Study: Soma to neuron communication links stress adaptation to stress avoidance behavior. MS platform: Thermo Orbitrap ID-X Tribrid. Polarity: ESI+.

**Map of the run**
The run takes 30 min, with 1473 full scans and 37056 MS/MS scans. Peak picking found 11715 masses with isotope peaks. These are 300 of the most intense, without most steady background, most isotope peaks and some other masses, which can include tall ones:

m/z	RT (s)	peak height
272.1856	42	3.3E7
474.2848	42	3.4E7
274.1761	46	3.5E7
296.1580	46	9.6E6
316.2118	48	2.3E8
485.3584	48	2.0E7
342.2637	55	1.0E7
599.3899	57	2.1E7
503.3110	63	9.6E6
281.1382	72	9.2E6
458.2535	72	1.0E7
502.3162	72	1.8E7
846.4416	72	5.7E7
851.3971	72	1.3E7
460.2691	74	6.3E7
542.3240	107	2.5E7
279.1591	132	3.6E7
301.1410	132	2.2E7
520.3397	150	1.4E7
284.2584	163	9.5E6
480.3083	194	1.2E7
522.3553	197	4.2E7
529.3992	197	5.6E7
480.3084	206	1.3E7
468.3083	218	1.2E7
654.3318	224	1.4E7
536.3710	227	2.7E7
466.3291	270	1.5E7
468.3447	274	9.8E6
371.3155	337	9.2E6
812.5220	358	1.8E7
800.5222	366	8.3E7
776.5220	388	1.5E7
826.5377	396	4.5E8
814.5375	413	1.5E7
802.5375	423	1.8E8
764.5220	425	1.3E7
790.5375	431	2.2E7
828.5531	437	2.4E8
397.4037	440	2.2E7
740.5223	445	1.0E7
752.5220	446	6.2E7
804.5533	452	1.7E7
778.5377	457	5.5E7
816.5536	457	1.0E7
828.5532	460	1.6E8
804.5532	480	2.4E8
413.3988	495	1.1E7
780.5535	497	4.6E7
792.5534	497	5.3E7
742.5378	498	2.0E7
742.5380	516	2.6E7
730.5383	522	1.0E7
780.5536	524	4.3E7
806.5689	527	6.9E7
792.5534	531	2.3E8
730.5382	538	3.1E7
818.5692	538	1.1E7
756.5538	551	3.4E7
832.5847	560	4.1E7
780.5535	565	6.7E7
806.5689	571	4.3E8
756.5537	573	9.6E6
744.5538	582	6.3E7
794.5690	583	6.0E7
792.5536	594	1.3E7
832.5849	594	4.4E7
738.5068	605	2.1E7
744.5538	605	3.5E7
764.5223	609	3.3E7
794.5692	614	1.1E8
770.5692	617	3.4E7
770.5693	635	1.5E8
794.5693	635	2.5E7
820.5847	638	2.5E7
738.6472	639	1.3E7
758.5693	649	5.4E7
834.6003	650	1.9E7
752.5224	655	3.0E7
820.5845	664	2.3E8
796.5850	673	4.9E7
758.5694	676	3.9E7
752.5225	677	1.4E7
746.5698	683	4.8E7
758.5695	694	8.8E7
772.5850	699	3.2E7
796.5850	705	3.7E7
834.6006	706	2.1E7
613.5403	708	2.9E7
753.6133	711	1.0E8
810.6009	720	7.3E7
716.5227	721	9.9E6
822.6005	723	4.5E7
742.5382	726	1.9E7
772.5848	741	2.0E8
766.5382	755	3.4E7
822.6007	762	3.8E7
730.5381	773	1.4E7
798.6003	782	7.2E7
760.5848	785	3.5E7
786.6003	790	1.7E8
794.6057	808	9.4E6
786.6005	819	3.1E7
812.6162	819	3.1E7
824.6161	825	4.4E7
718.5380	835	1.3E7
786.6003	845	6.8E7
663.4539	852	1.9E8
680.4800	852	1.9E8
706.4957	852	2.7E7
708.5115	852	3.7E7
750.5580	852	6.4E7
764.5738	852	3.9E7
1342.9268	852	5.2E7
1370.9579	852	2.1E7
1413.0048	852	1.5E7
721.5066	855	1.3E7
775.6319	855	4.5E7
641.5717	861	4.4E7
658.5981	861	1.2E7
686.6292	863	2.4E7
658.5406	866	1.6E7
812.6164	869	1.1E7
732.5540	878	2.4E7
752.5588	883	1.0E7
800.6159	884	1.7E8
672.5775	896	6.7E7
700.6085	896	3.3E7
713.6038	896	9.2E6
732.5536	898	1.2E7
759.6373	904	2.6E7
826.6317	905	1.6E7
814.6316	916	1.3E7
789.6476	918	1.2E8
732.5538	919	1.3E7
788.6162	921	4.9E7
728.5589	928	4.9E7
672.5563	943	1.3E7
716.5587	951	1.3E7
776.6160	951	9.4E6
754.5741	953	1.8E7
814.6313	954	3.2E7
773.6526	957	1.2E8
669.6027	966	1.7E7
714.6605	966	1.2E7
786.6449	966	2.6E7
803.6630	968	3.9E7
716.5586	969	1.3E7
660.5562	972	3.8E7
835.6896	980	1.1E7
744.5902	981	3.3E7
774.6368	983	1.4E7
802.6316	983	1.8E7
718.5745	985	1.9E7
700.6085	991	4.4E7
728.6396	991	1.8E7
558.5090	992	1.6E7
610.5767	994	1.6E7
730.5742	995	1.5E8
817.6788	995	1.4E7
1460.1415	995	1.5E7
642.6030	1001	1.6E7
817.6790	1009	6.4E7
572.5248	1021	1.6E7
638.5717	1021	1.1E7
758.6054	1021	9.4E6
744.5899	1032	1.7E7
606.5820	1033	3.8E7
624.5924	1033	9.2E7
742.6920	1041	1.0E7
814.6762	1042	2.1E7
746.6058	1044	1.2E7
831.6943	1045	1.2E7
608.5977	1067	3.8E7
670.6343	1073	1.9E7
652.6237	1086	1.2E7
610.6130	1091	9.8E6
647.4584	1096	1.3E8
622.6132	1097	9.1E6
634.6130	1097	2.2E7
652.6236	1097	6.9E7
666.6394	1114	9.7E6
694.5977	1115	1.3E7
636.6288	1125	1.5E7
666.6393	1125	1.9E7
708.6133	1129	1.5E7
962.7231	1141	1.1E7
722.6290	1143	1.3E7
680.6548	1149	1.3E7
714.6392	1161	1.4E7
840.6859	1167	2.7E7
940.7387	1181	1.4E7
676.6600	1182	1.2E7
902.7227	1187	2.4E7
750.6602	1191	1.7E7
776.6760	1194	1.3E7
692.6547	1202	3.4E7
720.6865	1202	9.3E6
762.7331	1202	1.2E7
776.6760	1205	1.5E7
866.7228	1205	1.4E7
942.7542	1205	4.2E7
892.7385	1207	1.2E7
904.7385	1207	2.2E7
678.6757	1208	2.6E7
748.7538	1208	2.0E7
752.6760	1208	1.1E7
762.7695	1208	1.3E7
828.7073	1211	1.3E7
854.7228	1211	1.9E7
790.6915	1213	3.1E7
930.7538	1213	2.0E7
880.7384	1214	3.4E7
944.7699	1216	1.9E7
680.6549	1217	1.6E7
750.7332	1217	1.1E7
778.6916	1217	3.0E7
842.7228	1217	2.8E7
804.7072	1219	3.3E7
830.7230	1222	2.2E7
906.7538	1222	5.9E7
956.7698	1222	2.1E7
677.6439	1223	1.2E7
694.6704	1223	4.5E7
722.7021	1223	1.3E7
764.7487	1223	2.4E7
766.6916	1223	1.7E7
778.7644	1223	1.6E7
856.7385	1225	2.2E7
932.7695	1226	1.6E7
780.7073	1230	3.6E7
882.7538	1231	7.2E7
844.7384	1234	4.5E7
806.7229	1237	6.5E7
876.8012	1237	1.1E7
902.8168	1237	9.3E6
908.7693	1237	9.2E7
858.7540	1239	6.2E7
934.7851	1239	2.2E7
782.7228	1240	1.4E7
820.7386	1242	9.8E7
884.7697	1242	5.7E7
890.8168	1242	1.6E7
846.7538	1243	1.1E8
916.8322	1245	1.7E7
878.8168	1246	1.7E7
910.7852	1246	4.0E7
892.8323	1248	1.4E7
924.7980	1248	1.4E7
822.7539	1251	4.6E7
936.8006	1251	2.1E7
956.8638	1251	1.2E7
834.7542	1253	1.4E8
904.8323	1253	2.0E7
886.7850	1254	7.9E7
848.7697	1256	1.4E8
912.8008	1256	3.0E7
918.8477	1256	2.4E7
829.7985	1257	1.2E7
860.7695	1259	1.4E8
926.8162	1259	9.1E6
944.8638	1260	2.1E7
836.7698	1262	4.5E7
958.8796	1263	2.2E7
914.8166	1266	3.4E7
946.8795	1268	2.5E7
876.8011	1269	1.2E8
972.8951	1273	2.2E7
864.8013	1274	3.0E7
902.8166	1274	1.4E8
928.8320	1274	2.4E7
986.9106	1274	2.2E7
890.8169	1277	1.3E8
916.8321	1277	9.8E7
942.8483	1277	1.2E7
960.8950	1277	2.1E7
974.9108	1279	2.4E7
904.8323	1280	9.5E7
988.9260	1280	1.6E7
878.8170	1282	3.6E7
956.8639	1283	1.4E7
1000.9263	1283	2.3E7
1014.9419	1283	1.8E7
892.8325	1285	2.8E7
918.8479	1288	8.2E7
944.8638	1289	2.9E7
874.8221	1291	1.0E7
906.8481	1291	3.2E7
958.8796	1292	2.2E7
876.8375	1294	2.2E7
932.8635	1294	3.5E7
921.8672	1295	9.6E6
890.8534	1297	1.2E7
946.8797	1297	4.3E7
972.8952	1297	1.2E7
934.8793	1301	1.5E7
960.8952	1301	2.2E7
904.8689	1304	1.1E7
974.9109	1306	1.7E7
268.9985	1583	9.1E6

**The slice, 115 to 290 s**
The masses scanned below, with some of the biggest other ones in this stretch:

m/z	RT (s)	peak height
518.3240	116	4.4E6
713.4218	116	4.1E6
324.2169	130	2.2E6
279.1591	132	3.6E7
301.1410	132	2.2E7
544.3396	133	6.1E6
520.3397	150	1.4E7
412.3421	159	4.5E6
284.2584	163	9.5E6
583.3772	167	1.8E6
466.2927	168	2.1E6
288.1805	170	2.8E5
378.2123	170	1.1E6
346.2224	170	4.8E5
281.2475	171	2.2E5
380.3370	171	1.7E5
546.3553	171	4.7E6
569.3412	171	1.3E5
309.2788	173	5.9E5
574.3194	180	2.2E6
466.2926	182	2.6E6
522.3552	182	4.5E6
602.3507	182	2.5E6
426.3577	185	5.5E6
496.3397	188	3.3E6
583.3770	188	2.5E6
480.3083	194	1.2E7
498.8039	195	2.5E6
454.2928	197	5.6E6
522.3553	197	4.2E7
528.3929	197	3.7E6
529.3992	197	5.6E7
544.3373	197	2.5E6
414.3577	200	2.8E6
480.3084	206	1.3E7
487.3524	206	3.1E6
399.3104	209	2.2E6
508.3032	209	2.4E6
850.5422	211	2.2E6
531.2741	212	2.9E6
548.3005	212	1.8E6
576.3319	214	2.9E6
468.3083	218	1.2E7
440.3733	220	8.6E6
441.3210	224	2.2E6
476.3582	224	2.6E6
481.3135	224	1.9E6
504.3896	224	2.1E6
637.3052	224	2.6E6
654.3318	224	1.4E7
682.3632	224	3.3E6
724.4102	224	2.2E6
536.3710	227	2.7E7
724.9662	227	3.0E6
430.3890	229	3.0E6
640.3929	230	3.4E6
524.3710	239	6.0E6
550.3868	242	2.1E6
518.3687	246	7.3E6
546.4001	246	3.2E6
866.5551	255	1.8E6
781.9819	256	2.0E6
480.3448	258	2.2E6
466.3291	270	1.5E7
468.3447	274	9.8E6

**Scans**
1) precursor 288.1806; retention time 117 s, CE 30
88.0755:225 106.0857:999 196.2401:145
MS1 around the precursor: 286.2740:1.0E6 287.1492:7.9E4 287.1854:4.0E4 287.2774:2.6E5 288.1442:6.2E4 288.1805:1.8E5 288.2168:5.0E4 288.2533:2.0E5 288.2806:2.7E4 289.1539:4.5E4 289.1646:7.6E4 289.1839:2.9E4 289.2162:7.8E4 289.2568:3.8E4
Composition C14H26NO5+; not identified further. Confidence 0.93.
Assigned peaks: 88.0755 C4H10NO+ | 106.0857 C4H12NO2+

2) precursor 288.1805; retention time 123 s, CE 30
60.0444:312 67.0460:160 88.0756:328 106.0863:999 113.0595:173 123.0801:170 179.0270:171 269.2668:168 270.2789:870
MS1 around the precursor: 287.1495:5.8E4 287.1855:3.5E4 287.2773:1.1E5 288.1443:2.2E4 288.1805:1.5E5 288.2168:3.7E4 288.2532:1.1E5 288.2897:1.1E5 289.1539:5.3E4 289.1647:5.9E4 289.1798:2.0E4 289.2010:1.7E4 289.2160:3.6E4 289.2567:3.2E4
Best ion formula, uncertain: C14H26NO5+. Confidence 0.76. The spectrum may be mixed.
Assigned peaks: 60.0444 C2H6NO+ | 88.0756 C4H10NO+ | 106.0863 C4H12NO2+ | 113.0595 C6H9O2+ | 123.0801 C8H11O+

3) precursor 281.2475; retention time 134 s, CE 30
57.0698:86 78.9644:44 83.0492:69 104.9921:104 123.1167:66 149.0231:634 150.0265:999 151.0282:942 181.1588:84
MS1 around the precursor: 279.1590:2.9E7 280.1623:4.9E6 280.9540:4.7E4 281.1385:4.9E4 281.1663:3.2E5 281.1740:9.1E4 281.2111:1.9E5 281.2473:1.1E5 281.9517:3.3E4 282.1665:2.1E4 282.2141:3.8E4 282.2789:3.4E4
Best ion formula, uncertain: C18H33O2+. This scan alone may not settle the call. Some main peaks are unassigned, so the spectrum may be mixed. The spectrum may be mixed.

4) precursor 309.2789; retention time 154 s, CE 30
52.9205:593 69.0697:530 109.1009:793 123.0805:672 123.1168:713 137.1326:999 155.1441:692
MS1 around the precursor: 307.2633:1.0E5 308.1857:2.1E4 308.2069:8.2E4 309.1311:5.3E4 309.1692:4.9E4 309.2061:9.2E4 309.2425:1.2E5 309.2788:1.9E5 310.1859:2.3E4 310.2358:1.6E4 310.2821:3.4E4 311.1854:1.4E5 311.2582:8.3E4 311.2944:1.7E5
Composition C20H37O2+; not identified further. Confidence 1.00.
Assigned peaks: 69.0697 C5H9+ | 109.1009 C8H13+ | 123.0805 C8H11O+ | 123.1168 C9H15+ | 137.1326 C10H17+

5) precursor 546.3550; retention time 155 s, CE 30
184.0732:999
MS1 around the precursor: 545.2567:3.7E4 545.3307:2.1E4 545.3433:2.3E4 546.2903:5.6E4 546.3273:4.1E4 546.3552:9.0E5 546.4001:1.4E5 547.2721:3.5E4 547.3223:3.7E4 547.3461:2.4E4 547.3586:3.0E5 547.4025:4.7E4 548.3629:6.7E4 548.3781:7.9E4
Composition C28H53NO7P+; not identified further. Confidence 0.99. Likely class: Glycerophospholipids.
Assigned peaks: 184.0732 C5H15NO4P+

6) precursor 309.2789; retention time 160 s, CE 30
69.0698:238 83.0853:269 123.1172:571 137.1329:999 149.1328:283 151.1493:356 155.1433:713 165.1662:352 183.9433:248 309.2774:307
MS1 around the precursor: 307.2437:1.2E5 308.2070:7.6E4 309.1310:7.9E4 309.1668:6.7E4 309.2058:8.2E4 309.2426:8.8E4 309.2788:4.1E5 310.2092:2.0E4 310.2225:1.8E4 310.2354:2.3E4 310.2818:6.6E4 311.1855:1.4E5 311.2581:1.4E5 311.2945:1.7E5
Composition C20H37O2+; not identified further. Confidence 0.99.
Assigned peaks: 69.0698 C5H9+ | 83.0853 C6H11+ | 123.1172 C9H15+ | 137.1329 C10H17+ | 149.1328 C11H17+ | 155.1433 C10H19O+ | 309.2774 C20H37O2+ precursor

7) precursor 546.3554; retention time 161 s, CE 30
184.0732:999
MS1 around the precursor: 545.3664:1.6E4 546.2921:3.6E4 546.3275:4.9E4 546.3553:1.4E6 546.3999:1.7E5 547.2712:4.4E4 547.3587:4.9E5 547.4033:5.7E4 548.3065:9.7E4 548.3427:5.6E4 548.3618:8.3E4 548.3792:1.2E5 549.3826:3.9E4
Composition C28H53NO7P+; not identified further. Confidence 0.99. Likely class: Glycerophospholipids.
Assigned peaks: 184.0732 C5H15NO4P+

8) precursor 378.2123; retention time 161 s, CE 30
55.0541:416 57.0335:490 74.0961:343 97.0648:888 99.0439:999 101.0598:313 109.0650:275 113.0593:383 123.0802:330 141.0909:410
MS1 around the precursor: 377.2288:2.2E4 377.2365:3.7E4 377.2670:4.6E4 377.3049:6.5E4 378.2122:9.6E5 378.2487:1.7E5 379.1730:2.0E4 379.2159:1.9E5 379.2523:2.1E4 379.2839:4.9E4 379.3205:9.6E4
Composition C17H32NO8+; not identified further. Confidence 0.98.
Assigned peaks: 55.0541 C4H7+ | 57.0335 C3H5O+ | 97.0648 C6H9O+ | 99.0439 C5H7O2+ | 101.0598 C5H9O2+ | 109.0650 C7H9O+ | 113.0593 C6H9O2+ | 123.0802 C8H11O+ | 141.0909 C8H13O2+

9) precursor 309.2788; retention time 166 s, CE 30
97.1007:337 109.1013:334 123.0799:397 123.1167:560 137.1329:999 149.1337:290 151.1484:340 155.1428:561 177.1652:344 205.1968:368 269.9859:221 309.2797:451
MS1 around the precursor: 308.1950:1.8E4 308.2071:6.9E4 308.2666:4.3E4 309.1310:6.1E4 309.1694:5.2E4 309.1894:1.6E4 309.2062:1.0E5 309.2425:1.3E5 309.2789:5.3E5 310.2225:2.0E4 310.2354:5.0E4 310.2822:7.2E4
Composition C20H37O2+; not identified further. Confidence 1.00.
Assigned peaks: 97.1007 C7H13+ | 109.1013 C8H13+ | 123.0799 C8H11O+ | 123.1167 C9H15+ | 137.1329 C10H17+ | 151.1484 C11H19+ | 155.1428 C10H19O+ | 309.2797 C20H37O2+ precursor

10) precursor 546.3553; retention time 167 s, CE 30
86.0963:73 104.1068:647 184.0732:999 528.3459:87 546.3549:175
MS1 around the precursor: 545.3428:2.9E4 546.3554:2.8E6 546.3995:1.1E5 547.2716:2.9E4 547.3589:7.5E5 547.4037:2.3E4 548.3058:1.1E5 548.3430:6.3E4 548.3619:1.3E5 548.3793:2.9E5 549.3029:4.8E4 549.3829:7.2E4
Fragments are those of a lysophosphatidylcholine. Mass fits LPC 20:3, C28H52NO7P, as [M+H]+. Double-bond position and branching are not determined.
Assigned peaks: 86.0963 C5H12N+ | 104.1068 C5H14NO+ | 184.0732 C5H15NO4P+ | 546.3549 C28H53NO7P+ precursor

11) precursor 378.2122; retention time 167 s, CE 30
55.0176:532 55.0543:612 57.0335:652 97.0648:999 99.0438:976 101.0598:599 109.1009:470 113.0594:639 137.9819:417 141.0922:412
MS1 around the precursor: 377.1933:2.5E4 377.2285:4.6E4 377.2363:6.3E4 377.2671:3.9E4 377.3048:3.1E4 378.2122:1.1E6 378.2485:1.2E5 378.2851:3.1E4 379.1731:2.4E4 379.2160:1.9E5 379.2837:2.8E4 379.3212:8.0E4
Composition C17H32NO8+; not identified further. Confidence 0.98.
Assigned peaks: 55.0176 C3H3O+ | 55.0543 C4H7+ | 57.0335 C3H5O+ | 97.0648 C6H9O+ | 99.0438 C5H7O2+ | 101.0598 C5H9O2+ | 109.1009 C8H13+ | 113.0594 C6H9O2+

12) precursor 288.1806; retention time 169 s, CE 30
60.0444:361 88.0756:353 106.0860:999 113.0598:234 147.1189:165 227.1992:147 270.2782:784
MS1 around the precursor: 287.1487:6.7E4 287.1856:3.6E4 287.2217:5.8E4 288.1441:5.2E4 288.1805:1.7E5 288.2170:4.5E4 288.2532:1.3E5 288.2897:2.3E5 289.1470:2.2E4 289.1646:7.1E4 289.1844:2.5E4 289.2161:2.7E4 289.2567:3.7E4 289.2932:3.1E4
Best ion formula, uncertain: C14H26NO5+. Confidence 0.76. The spectrum may be mixed.
Assigned peaks: 60.0444 C2H6NO+ | 88.0756 C4H10NO+ | 106.0860 C4H12NO2+ | 113.0598 C6H9O2+

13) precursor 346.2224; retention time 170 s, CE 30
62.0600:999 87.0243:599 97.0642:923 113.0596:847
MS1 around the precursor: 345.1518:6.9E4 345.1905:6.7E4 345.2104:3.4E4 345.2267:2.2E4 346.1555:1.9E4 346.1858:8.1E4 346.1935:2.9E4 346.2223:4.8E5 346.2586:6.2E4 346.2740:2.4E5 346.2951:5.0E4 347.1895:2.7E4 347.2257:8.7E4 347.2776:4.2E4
Best ion formula, uncertain: C17H32NO6+. Confidence 0.90. The spectrum may be mixed.
Assigned peaks: 62.0600 C2H8NO+ | 97.0642 C6H9O+ | 113.0596 C6H9O2+

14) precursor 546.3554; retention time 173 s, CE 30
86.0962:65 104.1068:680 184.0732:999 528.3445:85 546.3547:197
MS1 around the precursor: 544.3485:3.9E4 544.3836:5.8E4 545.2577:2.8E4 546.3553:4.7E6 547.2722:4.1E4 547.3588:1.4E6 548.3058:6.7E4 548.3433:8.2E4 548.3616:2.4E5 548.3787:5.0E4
lysophosphatidylcholine; LPC 20:3; C28H52NO7P; [M+H]+.
Assigned peaks: 86.0962 C5H12N+ | 104.1068 C5H14NO+ | 184.0732 C5H15NO4P+ | 528.3445 C28H51NO6P+ (H2O lost) | 546.3547 C28H53NO7P+ precursor

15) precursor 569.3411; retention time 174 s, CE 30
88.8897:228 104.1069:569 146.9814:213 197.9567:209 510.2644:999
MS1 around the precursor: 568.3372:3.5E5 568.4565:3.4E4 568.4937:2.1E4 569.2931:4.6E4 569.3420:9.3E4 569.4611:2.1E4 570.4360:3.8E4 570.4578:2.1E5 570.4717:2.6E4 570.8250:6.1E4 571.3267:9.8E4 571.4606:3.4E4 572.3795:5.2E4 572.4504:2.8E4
Best ion formula, uncertain: C28H52NNaO7P+. What was isolated is the M+1 isotope of that ion.

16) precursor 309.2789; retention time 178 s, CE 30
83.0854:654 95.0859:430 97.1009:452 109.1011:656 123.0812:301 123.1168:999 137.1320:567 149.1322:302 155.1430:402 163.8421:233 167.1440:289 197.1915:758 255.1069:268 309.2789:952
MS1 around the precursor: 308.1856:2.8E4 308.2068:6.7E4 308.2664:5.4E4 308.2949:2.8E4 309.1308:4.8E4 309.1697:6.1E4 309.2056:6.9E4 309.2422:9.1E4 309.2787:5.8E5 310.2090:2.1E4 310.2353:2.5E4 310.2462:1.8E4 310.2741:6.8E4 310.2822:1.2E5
Composition C20H37O2+; not identified further. Confidence 1.00.
Assigned peaks: 83.0854 C6H11+ | 95.0859 C7H11+ | 97.1009 C7H13+ | 109.1011 C8H13+ | 123.0812 C8H11O+ | 123.1168 C9H15+ | 137.1320 C10H17+ | 149.1322 C11H17+ | 155.1430 C10H19O+ | 309.2789 C20H37O2+ precursor

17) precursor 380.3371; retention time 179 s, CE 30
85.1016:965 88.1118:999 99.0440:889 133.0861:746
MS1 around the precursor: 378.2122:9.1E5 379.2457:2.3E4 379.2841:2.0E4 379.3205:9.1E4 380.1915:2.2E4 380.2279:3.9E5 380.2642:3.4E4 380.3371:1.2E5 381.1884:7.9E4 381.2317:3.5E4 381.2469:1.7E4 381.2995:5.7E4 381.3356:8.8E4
Best ion formula, uncertain: C20H46NO5+. Confidence 0.72. Likely class: Organooxygen compounds. The spectrum may be mixed.
Assigned peaks: 85.1016 C6H13+ | 99.0440 C5H7O2+

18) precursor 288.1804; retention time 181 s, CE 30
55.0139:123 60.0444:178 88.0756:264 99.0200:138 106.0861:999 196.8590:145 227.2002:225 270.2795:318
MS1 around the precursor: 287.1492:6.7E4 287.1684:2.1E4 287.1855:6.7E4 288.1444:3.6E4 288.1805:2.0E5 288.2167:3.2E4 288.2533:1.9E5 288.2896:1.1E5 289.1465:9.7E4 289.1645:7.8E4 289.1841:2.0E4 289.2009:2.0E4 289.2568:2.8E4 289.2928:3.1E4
Composition C14H26NO5+; not identified further. This scan alone may not settle the call. Confidence 0.91. The spectrum may be mixed.
Assigned peaks: 60.0444 C2H6NO+ | 88.0756 C4H10NO+ | 106.0861 C4H12NO2+

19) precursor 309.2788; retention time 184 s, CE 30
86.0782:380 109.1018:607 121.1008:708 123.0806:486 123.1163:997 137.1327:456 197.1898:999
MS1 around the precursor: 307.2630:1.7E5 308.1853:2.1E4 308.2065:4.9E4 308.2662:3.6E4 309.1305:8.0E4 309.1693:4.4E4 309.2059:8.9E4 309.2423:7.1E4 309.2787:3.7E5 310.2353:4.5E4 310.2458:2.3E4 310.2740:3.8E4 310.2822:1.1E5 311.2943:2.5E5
Composition C20H37O2+; not identified further. Confidence 0.92.
Assigned peaks: 109.1018 C8H13+ | 121.1008 C9H13+ | 123.0806 C8H11O+ | 123.1163 C9H15+ | 137.1327 C10H17+ | 197.1898 C13H25O+

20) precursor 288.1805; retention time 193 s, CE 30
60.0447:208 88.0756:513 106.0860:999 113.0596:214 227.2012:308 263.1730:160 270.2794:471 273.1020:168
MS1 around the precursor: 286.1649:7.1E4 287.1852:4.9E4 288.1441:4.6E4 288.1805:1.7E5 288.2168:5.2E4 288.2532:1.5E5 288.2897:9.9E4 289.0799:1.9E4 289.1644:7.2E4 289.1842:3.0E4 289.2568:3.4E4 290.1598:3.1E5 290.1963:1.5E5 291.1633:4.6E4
Best ion formula, uncertain: C14H26NO5+. Confidence 0.76. The spectrum may be mixed.
Assigned peaks: 60.0447 C2H6NO+ | 88.0756 C4H10NO+ | 106.0860 C4H12NO2+ | 113.0596 C6H9O2+

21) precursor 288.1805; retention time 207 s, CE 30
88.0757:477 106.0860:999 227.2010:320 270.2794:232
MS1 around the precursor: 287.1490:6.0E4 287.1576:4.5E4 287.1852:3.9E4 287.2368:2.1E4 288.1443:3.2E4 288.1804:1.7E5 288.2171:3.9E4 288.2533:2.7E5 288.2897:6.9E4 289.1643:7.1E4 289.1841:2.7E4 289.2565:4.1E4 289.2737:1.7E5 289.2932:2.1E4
Composition C14H26NO5+; not identified further. This scan alone may not settle the call. Confidence 0.96. The spectrum may be mixed.
Assigned peaks: 88.0757 C4H10NO+ | 106.0860 C4H12NO2+

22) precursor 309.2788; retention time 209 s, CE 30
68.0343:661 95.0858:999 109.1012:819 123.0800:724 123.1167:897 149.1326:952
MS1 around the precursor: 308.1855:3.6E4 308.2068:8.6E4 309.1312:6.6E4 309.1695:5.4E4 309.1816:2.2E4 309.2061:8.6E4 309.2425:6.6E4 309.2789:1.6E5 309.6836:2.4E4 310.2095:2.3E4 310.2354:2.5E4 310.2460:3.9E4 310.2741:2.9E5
Best ion formula, uncertain: C20H37O2+. Confidence 0.86. The spectrum may be mixed.
Assigned peaks: 95.0858 C7H11+ | 109.1012 C8H13+ | 123.0800 C8H11O+ | 123.1167 C9H15+ | 149.1326 C11H17+

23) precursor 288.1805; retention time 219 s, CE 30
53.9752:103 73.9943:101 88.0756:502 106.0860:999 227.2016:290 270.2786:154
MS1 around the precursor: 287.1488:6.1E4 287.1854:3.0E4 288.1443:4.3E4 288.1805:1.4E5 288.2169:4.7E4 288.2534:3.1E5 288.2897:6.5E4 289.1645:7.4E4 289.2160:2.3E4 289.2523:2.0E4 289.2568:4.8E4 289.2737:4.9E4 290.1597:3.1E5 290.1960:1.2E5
Best ion formula, uncertain: C14H26NO5+. Another ion of the same compound would help confirm this. Confidence 0.59. The spectrum may be mixed.
Assigned peaks: 88.0756 C4H10NO+ | 106.0860 C4H12NO2+

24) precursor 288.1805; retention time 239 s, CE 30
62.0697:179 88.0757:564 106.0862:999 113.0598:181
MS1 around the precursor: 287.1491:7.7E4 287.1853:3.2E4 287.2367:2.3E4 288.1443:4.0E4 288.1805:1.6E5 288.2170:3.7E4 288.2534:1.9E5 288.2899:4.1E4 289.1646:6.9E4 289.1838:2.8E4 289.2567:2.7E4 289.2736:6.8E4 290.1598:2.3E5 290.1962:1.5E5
Composition C14H26NO5+; not identified further. Confidence 0.97.
Assigned peaks: 88.0757 C4H10NO+ | 106.0862 C4H12NO2+ | 113.0598 C6H9O2+

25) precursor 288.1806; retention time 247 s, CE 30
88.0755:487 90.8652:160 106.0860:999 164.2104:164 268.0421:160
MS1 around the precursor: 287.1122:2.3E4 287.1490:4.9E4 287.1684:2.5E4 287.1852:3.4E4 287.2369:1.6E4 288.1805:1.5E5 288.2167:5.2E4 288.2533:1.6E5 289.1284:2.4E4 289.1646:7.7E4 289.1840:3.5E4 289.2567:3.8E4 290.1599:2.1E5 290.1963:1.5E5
Composition C14H26NO5+; not identified further. Confidence 0.91.
Assigned peaks: 88.0755 C4H10NO+ | 106.0860 C4H12NO2+

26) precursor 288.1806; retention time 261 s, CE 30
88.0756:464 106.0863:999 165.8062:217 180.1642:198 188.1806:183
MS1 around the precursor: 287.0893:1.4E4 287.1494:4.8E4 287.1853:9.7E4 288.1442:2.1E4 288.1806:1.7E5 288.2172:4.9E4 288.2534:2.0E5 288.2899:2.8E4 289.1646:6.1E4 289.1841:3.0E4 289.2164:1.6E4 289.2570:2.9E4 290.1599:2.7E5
Best ion formula, uncertain: C14H26NO5+. Confidence 0.64. The spectrum may be mixed.
Assigned peaks: 88.0756 C4H10NO+ | 106.0863 C4H12NO2+

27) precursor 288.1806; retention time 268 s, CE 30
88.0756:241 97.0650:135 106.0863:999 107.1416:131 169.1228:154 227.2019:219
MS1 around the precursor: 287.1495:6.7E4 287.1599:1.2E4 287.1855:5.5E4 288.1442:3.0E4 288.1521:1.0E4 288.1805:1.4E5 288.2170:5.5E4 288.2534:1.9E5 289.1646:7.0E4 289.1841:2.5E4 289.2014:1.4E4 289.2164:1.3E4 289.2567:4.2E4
Best ion formula, uncertain: C14H26NO5+. This scan alone may not settle the call. Confidence 0.90. The spectrum may be mixed.
Assigned peaks: 88.0756 C4H10NO+ | 97.0650 C6H9O+ | 106.0863 C4H12NO2+ | 169.1228 C10H17O2+

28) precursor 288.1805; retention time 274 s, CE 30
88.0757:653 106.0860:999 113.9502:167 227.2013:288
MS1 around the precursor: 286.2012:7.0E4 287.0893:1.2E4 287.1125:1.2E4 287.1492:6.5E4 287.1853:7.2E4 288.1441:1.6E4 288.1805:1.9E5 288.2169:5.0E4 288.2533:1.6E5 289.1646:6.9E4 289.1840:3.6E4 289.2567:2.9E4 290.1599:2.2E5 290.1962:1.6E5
Composition C14H26NO5+; not identified further. This scan alone may not settle the call. Confidence 0.95. The spectrum may be mixed.
Ranked candidates for C14H25NO5 [M+H]+: O=C(O)CC1(CC(=O)N(CCO)CCO)CCCCC1 (0.28) | not listed (0.72)
Assigned peaks: 88.0757 C4H10NO+ | 106.0860 C4H12NO2+

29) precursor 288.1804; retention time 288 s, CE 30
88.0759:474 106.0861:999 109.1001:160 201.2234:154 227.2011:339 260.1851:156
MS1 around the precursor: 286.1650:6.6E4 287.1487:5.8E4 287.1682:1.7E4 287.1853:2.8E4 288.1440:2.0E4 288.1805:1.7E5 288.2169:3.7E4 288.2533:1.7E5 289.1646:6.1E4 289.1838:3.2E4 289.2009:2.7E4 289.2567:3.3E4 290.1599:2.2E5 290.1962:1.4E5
Composition C14H26NO5+; not identified further. This scan alone may not settle the call. Confidence 0.91. The spectrum may be mixed.
Assigned peaks: 88.0759 C4H10NO+ | 106.0861 C4H12NO2+ | 109.1001 C8H13+ | 260.1851 C13H26NO4+ (CO lost)

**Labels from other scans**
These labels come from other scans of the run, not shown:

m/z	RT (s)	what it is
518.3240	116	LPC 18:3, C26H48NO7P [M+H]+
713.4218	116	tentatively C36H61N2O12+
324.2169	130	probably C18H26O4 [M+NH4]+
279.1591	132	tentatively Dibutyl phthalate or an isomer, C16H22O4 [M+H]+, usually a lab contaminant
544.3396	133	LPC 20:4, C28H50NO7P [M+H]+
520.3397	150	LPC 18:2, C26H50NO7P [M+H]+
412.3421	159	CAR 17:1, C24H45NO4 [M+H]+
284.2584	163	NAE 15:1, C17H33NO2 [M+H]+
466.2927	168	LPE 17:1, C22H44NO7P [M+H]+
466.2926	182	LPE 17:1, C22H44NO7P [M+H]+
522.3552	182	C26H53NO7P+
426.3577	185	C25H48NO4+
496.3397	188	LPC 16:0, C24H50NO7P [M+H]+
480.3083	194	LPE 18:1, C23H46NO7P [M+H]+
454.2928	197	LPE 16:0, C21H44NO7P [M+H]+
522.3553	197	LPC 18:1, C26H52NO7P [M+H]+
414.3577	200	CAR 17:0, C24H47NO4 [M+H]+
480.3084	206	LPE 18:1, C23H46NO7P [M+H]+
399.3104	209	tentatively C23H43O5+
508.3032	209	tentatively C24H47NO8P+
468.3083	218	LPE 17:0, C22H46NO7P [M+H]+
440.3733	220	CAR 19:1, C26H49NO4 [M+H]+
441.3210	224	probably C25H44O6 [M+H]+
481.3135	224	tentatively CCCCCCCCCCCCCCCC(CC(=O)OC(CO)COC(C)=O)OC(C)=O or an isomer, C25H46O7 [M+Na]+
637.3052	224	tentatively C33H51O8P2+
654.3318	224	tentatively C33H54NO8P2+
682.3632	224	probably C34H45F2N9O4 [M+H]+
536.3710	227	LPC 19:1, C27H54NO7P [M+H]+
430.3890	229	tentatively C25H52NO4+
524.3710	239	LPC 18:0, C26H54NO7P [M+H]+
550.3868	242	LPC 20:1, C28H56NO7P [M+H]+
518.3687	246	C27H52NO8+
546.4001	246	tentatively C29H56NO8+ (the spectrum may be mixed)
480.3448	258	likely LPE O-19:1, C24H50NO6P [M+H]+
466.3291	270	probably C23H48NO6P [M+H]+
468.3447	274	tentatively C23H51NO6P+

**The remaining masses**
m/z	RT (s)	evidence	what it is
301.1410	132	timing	probably [M+Na]+ of the molecule that gives 279.1591 (tentatively Dibutyl phthalate or an isomer), usually a lab contaminant
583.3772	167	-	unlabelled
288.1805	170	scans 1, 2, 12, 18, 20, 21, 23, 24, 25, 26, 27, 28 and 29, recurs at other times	C14H26NO5+ (perhaps background, or a peak's tail)
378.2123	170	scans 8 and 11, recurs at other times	C17H32NO8+ (perhaps background, or a peak's tail)
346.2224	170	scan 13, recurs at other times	tentatively C17H32NO6+ (the spectrum may be mixed) (perhaps background, or a peak's tail)
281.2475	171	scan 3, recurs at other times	tentatively C18H33O2+ (the spectrum may be mixed) (perhaps background, or a peak's tail)
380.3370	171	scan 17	tentatively C20H46NO5+ (the spectrum may be mixed)
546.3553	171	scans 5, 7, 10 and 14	LPC 20:3, C28H52NO7P [M+H]+
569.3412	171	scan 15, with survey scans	probably an isotope peak of 568.3372
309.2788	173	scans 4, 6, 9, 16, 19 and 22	C20H37O2+
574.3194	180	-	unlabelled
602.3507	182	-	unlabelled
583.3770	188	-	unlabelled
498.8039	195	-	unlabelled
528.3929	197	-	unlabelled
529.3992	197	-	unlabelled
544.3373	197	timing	probably [M+Na]+ of the molecule that gives 522.3553 (LPC 18:1)
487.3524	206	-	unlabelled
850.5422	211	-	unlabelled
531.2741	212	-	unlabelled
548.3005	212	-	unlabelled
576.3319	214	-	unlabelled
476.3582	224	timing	probably [M+NH4]+ of the molecule that gives 481.3135 (C25H46O7)
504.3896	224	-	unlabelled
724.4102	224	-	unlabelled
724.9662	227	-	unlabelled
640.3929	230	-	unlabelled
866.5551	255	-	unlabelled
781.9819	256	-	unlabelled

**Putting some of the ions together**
- At 132 s, 2 masses probably come from one molecule, tentatively Dibutyl phthalate or an isomer (C16H22O4), usually a lab contaminant: 279.1591 [M+H]+ and 301.1410 [M+Na]+.
- At 197 s, 2 masses probably come from one molecule, LPC 18:1 (C26H52NO7P): 522.3553 [M+H]+ and 544.3373 [M+Na]+.
- At 224 s, 2 masses probably come from one molecule, tentatively CCCCCCCCCCCCCCCC(CC(=O)OC(CO)COC(C)=O)OC(C)=O or an isomer (C25H46O7): 481.3135 [M+Na]+ and 476.3582 [M+NH4]+.